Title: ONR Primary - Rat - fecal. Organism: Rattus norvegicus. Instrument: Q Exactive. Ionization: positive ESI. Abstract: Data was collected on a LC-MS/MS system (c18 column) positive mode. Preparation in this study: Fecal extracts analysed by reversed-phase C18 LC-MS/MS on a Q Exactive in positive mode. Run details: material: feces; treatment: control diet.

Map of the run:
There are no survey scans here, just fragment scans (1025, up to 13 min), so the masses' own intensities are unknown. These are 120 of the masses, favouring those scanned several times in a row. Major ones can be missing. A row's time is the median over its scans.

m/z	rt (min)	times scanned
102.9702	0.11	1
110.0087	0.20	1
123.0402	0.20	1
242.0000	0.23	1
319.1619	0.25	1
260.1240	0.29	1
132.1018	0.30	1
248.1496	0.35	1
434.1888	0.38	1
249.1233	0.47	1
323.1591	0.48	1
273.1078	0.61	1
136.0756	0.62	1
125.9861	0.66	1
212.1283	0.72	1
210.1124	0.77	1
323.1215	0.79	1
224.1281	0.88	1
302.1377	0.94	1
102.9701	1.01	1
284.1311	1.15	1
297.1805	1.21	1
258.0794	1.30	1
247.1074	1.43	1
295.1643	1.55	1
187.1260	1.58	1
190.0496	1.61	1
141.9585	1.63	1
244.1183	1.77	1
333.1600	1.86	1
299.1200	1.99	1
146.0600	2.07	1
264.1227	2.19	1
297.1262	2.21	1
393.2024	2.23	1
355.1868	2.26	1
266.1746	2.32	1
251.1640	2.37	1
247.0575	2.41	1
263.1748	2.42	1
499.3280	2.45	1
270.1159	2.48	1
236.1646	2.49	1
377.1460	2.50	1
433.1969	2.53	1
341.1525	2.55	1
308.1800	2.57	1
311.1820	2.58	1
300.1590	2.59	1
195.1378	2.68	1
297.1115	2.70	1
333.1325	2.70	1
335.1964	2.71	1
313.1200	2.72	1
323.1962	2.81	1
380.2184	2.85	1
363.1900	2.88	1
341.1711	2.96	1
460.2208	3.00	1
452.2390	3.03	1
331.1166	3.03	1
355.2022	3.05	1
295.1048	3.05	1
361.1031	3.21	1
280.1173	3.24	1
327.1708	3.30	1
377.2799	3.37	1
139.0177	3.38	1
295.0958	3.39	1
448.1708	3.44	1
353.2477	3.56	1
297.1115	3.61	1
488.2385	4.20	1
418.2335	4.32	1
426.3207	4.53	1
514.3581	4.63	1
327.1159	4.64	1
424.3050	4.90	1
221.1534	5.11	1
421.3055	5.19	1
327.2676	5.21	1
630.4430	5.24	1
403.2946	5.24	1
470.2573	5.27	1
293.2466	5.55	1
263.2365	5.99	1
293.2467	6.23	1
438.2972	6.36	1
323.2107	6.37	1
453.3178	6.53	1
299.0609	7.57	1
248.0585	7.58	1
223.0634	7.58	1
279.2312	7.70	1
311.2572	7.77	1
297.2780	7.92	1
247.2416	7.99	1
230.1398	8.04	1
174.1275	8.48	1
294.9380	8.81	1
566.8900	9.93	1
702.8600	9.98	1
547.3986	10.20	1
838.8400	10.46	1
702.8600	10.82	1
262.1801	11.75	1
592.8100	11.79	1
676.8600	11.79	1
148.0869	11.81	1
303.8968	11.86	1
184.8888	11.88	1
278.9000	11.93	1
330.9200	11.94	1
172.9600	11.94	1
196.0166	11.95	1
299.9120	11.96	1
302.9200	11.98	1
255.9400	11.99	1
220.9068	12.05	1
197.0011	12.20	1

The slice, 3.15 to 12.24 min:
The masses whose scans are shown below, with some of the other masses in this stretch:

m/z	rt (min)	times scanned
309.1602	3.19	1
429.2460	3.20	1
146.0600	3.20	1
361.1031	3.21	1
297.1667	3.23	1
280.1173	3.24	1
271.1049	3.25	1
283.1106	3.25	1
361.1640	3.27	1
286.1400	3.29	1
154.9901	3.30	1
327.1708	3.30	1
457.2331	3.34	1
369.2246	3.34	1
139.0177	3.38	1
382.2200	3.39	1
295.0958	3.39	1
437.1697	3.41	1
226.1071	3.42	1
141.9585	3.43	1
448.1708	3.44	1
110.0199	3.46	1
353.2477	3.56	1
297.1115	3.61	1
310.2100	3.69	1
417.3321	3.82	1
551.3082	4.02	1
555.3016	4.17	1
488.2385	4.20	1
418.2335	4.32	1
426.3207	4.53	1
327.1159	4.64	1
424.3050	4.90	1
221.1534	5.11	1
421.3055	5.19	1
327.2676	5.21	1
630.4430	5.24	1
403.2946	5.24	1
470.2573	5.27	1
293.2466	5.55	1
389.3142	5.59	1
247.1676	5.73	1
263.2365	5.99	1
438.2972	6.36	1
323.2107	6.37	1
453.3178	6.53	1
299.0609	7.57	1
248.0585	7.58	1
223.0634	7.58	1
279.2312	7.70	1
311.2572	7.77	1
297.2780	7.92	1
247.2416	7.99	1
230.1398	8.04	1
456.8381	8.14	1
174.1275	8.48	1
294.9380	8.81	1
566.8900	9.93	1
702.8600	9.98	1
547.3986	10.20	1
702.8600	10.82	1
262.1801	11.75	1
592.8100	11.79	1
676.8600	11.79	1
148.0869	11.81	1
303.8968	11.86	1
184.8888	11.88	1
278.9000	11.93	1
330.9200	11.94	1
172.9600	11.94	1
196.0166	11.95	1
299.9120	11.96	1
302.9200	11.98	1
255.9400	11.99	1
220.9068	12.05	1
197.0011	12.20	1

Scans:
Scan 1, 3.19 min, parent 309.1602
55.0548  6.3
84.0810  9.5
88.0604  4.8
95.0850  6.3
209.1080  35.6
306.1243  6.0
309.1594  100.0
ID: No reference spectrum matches. Tentative formulas, best first: C19H21N2O2+, score 0.37. Low-mass fragments fit 95.0850 C7H11+, 84.0810 C5H10N+, 55.0548 C4H7+.

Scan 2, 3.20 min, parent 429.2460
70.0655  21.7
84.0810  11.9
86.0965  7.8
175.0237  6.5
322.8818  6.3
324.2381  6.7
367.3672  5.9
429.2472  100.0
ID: Best ion formula, uncertain: C18H33N6O6+. This spectrum alone may not be enough to confirm it. Estimated probability 0.56.
Fragment ions:
- 70.0655 C4H8N+
- 84.0810 C5H10N+
- 86.0965 C5H12N+
- 175.0237 C6H7O6+
- 324.2381 C16H30N5O2+ loss of C2H3NO4
- 429.2472 C18H33N6O6+ (precursor)

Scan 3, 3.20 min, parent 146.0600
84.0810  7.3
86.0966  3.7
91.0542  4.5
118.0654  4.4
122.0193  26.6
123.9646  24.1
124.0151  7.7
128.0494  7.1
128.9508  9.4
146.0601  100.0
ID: Ion formula C9H8NO+; adduct and structure open.

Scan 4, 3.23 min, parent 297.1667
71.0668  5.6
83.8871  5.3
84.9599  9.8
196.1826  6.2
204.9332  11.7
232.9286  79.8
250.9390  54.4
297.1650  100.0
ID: Likely inorganic or metal-containing ion. Estimated probability 0.80.

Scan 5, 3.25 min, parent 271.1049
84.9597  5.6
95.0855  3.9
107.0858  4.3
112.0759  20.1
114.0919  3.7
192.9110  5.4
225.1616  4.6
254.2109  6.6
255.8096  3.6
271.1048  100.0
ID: Likely formula C13H16N2O3 ([M+Na]+, ion C13H16N2NaO3+). This ion alone may not settle the call. Estimated probability 0.87.
Fragment ions:
- 95.0855 C7H11+ loss of C6H5N2NaO3
- 107.0858 C8H11+ loss of C5H5N2NaO3
- 112.0759 C6H10NO+ loss of C7H6NNaO2
- 114.0919 C6H12NO+ loss of C7H4NNaO2
- 271.1048 C13H16N2NaO3+ (precursor)

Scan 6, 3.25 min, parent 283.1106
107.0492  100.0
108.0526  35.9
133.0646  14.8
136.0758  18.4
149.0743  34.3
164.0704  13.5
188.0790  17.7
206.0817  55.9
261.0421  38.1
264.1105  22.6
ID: Likely formula C13H18N2O3S ([M+H]+, ion C13H19N2O3S+). A better scan would help confirm this. Estimated probability 0.83.
Ranked candidates for C13H18N2O3S [M+H]+:
- 15% O=C(CCNC(=O)Cc1ccc(O)cc1)NCCS (in silico)
- 85% something else
Fragment ions:
- 107.0492 C7H7O+ loss of C6H12N2O2S
- 133.0646 C9H9O+ loss of C4H10N2O2S
- 136.0758 C8H10NO+ loss of C5H9NO2S
- 149.0743 C5H13N2OS+ loss of C8H6O2
- 164.0704 C9H10NO2+ loss of C4H9NOS
- 206.0817 C11H12NO3+ loss of C2H7NS

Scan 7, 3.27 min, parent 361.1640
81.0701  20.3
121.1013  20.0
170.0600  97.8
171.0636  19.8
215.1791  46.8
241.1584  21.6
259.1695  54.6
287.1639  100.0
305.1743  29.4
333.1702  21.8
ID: Likely formula C20H24O6 ([M+H]+, ion C20H25O6+). A better scan would help confirm this. Estimated probability 0.81.
Fragment ions:
- 81.0701 C6H9+
- 121.1013 C9H13+
- 215.1791 C16H23+ loss of C4H2O6
- 241.1584 C17H21O+ loss of C3H4O5
- 259.1695 C17H23O2+ loss of C3H2O4
- 287.1639 C18H23O3+ loss of C2H2O3
- 305.1743 C18H25O4+ loss of C2O2
- 333.1702 C19H25O5+ loss of CO

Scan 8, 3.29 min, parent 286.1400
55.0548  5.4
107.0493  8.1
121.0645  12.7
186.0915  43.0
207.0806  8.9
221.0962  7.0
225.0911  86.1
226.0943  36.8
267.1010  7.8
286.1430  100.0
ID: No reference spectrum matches. No formula scored well. Low-mass fragments fit 107.0493 C7H7O+, 55.0548 C4H7+.

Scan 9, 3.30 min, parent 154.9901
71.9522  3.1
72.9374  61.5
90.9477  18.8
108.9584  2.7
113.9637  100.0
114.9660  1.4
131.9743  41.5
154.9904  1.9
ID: Likely inorganic or metal-containing ion. Estimated probability 0.80.

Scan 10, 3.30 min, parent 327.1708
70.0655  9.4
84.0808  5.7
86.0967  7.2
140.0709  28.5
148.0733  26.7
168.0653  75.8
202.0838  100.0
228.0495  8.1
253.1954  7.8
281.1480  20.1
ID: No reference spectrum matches. No formula scored well. Low-mass fragments fit 140.0709 C7H10NO2+, 86.0967 C5H12N+, 84.0808 C5H10N+, 70.0655 C4H8N+.

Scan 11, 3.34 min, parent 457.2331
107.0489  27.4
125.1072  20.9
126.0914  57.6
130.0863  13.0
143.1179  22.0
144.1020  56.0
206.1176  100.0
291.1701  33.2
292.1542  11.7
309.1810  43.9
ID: Best ion formula, uncertain: C25H33N2O6+. Estimated probability 0.50.
Ranked candidates for C25H32N2O6 [M+H]+:
- 12% O=C(O)CCCN(CCCNC(=O)CCc1ccc(O)cc1)C(=O)CCc1ccc(O)cc1 (in silico)
- 88% something else
Fragment ions:
- 107.0489 C7H7O+
- 125.1072 C7H13N2+
- 126.0914 C7H12NO+
- 130.0863 C6H12NO2+
- 143.1179 C7H15N2O+
- 144.1020 C7H14NO2+
- 206.1176 C12H16NO2+
- 291.1701 C16H23N2O3+ loss of C9H10O3
- 292.1542 C16H22NO4+ loss of C9H11NO2
- 309.1810 C16H25N2O4+ loss of C9H8O2

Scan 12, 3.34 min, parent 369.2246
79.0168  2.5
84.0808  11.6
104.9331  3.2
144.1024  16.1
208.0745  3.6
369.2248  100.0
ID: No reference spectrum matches. No formula scored well. Low-mass fragments fit 144.1024 C7H14NO2+, 84.0808 C5H10N+.

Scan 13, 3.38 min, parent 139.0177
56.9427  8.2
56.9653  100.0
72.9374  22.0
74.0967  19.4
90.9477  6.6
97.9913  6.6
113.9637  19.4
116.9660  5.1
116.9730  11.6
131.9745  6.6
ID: Likely inorganic or metal-containing ion. Estimated probability 0.80.

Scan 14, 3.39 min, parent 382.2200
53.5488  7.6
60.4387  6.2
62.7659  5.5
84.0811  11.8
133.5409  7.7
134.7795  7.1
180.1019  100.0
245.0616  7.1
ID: Best ion formula, uncertain: C20H32NO6+. A better scan would help confirm this. Estimated probability 0.85.
Ranked candidates for C20H28O6 [M+NH4]+:
- 17% 3b,8a-Dihydroxy-6b-angeloyloxy-7(11)-eremophilen-12,8-olide, CC=C(C)C(=O)OC1C2=C(C)C(=O)OC2(O)CC2CCC(O)C(C)C21C
- 83% something else
Fragment ions:
- 84.0811 C5H10N+
- 180.1019 C10H14NO2+

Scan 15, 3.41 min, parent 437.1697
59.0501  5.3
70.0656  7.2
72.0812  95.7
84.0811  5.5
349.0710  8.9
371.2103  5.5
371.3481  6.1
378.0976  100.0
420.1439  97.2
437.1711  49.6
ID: Best ion formula, uncertain: C24H25N2O6+. Estimated probability 0.82.
Fragment ions:
- 59.0501 C3H7O+
- 70.0656 C4H8N+
- 72.0812 C4H10N+
- 84.0811 C5H10N+
- 349.0710 C20H13O6+ loss of C4H12N2
- 378.0976 C21H16NO6+ loss of C3H9N
- 420.1439 C24H22NO6+ loss of NH3
- 437.1711 C24H25N2O6+ (precursor)

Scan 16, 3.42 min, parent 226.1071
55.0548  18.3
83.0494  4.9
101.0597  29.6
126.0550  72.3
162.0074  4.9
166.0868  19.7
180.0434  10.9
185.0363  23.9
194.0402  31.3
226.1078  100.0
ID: Best ion formula, uncertain: C11H16NO4+. Estimated probability 0.77.
Ranked candidates for C11H15NO4 [M+H]+:
- 25% 5-(3-hydroxy-2-methyl-4-oxo-1-pyridinyl)pentanoic acid, Cc1c(O)c(=O)ccn1CCCCC(=O)O
- 75% something else
Fragment ions:
- 55.0548 C4H7+ loss of C7H9NO4
- 83.0494 C5H7O+ loss of C6H9NO3
- 101.0597 C5H9O2+ loss of C6H7NO2
- 126.0550 C6H8NO2+ loss of C5H8O2
- 166.0868 C9H12NO2+ loss of C2H4O2
- 226.1078 C11H16NO4+ (precursor)

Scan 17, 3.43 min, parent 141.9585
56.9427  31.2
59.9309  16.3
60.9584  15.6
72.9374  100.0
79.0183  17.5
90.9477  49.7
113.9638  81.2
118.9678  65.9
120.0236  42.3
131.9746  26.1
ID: Likely inorganic or metal-containing ion. Estimated probability 0.80.

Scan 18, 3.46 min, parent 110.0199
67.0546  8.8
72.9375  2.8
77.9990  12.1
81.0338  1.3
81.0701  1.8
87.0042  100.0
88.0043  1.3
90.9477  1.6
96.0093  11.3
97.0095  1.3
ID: Likely inorganic or metal-containing ion. A better scan would help confirm this. Estimated probability 0.90.

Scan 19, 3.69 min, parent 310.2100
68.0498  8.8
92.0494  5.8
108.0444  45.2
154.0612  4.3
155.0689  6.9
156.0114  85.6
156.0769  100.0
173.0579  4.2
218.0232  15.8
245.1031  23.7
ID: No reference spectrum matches. No formula scored well. Low-mass fragments fit 92.0494 C6H6N+, 68.0498 C4H6N+.

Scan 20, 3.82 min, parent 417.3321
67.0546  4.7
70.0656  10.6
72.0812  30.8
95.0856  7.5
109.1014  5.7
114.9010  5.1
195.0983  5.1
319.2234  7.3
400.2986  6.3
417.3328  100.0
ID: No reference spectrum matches. Tentative formulas, best first: C22H45N2O5+, score 0.80. Top candidate: [M+H]+ of C22H44N2O5. Under C22H45N2O5+: assigned product ions: 319.2234 C15H31N2O5+, 195.0983 C6H15N2O5+, 109.1014 C8H13+, 95.0856 C7H11+, 72.0812 C4H10N+, 70.0656 C4H8N+, 67.0546 C5H7+.

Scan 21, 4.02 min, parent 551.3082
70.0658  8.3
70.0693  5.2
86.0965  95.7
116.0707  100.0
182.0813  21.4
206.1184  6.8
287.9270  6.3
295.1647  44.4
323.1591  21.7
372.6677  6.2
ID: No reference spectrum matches. No formula scored well. Low-mass fragments fit 116.0707 C5H10NO2+, 86.0965 C5H12N+, 70.0658 C4H8N+.

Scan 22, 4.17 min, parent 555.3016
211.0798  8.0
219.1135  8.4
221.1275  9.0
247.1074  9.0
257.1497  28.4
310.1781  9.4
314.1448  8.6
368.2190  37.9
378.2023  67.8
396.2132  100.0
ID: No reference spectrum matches. Tentative formulas, best first: C26H43N4O9+, score 0.15.

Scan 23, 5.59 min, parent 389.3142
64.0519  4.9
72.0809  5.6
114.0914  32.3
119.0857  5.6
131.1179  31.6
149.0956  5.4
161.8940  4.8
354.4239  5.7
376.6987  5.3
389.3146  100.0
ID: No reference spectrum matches. Tentative formulas, best first: C24H41N2O2+, score 0.28. Low-mass fragments fit 119.0857 C9H11+, 114.0914 C6H12NO+, 72.0809 C4H10N+.

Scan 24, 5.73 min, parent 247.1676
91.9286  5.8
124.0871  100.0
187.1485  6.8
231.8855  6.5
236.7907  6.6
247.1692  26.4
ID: Best ion formula, uncertain: C16H23O2+. A better scan would help confirm this.

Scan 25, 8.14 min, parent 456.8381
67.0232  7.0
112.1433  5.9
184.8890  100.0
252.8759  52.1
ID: Likely inorganic or metal-containing ion. Estimated probability 0.65.

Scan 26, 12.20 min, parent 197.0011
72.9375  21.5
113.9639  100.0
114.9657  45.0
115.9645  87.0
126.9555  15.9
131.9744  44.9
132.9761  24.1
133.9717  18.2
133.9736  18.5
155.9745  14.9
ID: Likely inorganic or metal-containing ion. Estimated probability 0.80.

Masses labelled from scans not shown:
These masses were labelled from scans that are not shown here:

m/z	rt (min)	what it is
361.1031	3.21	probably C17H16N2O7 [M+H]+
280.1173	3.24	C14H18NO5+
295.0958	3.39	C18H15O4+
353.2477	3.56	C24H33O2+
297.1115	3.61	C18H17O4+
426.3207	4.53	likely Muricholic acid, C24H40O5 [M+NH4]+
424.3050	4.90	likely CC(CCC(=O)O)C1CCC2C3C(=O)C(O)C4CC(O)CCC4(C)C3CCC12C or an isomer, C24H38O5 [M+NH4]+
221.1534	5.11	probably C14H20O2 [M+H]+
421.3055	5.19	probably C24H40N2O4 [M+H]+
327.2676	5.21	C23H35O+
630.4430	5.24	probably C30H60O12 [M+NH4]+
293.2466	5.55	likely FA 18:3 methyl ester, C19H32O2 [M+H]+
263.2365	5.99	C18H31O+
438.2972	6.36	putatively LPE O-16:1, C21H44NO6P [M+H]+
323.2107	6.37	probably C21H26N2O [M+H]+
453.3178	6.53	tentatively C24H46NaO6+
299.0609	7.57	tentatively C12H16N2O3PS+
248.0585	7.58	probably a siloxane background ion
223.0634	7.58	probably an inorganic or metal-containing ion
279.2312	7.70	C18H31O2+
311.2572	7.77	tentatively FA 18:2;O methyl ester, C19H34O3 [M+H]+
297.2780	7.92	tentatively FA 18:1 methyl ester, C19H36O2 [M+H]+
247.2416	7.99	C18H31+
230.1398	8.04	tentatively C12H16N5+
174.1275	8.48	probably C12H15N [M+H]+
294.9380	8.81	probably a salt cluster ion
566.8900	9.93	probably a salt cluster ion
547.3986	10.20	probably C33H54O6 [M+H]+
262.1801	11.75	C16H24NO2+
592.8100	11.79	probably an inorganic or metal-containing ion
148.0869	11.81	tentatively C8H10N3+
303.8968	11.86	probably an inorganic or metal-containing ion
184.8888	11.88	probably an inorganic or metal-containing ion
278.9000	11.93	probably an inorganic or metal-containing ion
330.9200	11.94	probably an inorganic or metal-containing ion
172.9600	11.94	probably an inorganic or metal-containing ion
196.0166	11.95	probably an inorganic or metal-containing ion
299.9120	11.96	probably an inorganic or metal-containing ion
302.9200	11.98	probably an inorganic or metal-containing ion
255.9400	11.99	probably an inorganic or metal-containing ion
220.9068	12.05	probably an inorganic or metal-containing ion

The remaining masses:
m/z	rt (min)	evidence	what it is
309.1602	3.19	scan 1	not assigned
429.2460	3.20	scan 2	tentatively C18H33N6O6+
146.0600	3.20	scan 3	probably C9H8NO+
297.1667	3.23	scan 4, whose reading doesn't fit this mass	not assigned
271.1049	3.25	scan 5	probably C13H16N2O3 [M+Na]+
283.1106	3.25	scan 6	probably C13H18N2O3S [M+H]+
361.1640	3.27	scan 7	probably C20H24O6 [M+H]+
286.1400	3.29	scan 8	not assigned
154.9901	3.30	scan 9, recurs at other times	probably an inorganic or metal-containing ion (perhaps background, or a peak's tail)
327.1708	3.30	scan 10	not assigned
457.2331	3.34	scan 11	tentatively C25H33N2O6+
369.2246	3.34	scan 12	not assigned
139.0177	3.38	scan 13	probably an inorganic or metal-containing ion
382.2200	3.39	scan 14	tentatively C20H32NO6+
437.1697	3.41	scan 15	tentatively C24H25N2O6+
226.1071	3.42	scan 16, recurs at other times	tentatively C11H16NO4+ (perhaps background, or a peak's tail)
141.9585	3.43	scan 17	probably an inorganic or metal-containing ion
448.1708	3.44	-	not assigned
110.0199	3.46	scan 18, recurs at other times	probably an inorganic or metal-containing ion (perhaps background, or a peak's tail)
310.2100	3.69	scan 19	not assigned
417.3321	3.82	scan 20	not assigned
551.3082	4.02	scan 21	not assigned
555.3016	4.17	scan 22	not assigned
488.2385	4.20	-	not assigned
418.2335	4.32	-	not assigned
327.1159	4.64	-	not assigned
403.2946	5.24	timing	probably [M+H-H2O]+ of the molecule that gives 421.3055 (C24H40N2O4)
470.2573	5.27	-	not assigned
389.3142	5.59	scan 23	not assigned
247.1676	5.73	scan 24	tentatively C16H23O2+
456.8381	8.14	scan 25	probably an inorganic or metal-containing ion
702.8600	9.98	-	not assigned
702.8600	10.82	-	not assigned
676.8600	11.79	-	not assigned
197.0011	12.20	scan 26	probably an inorganic or metal-containing ion

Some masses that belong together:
- At 5.19 min, 2 masses probably come from one molecule, C24H40N2O4: 421.3055 [M+H]+ and 403.2946 [M+H-H2O]+.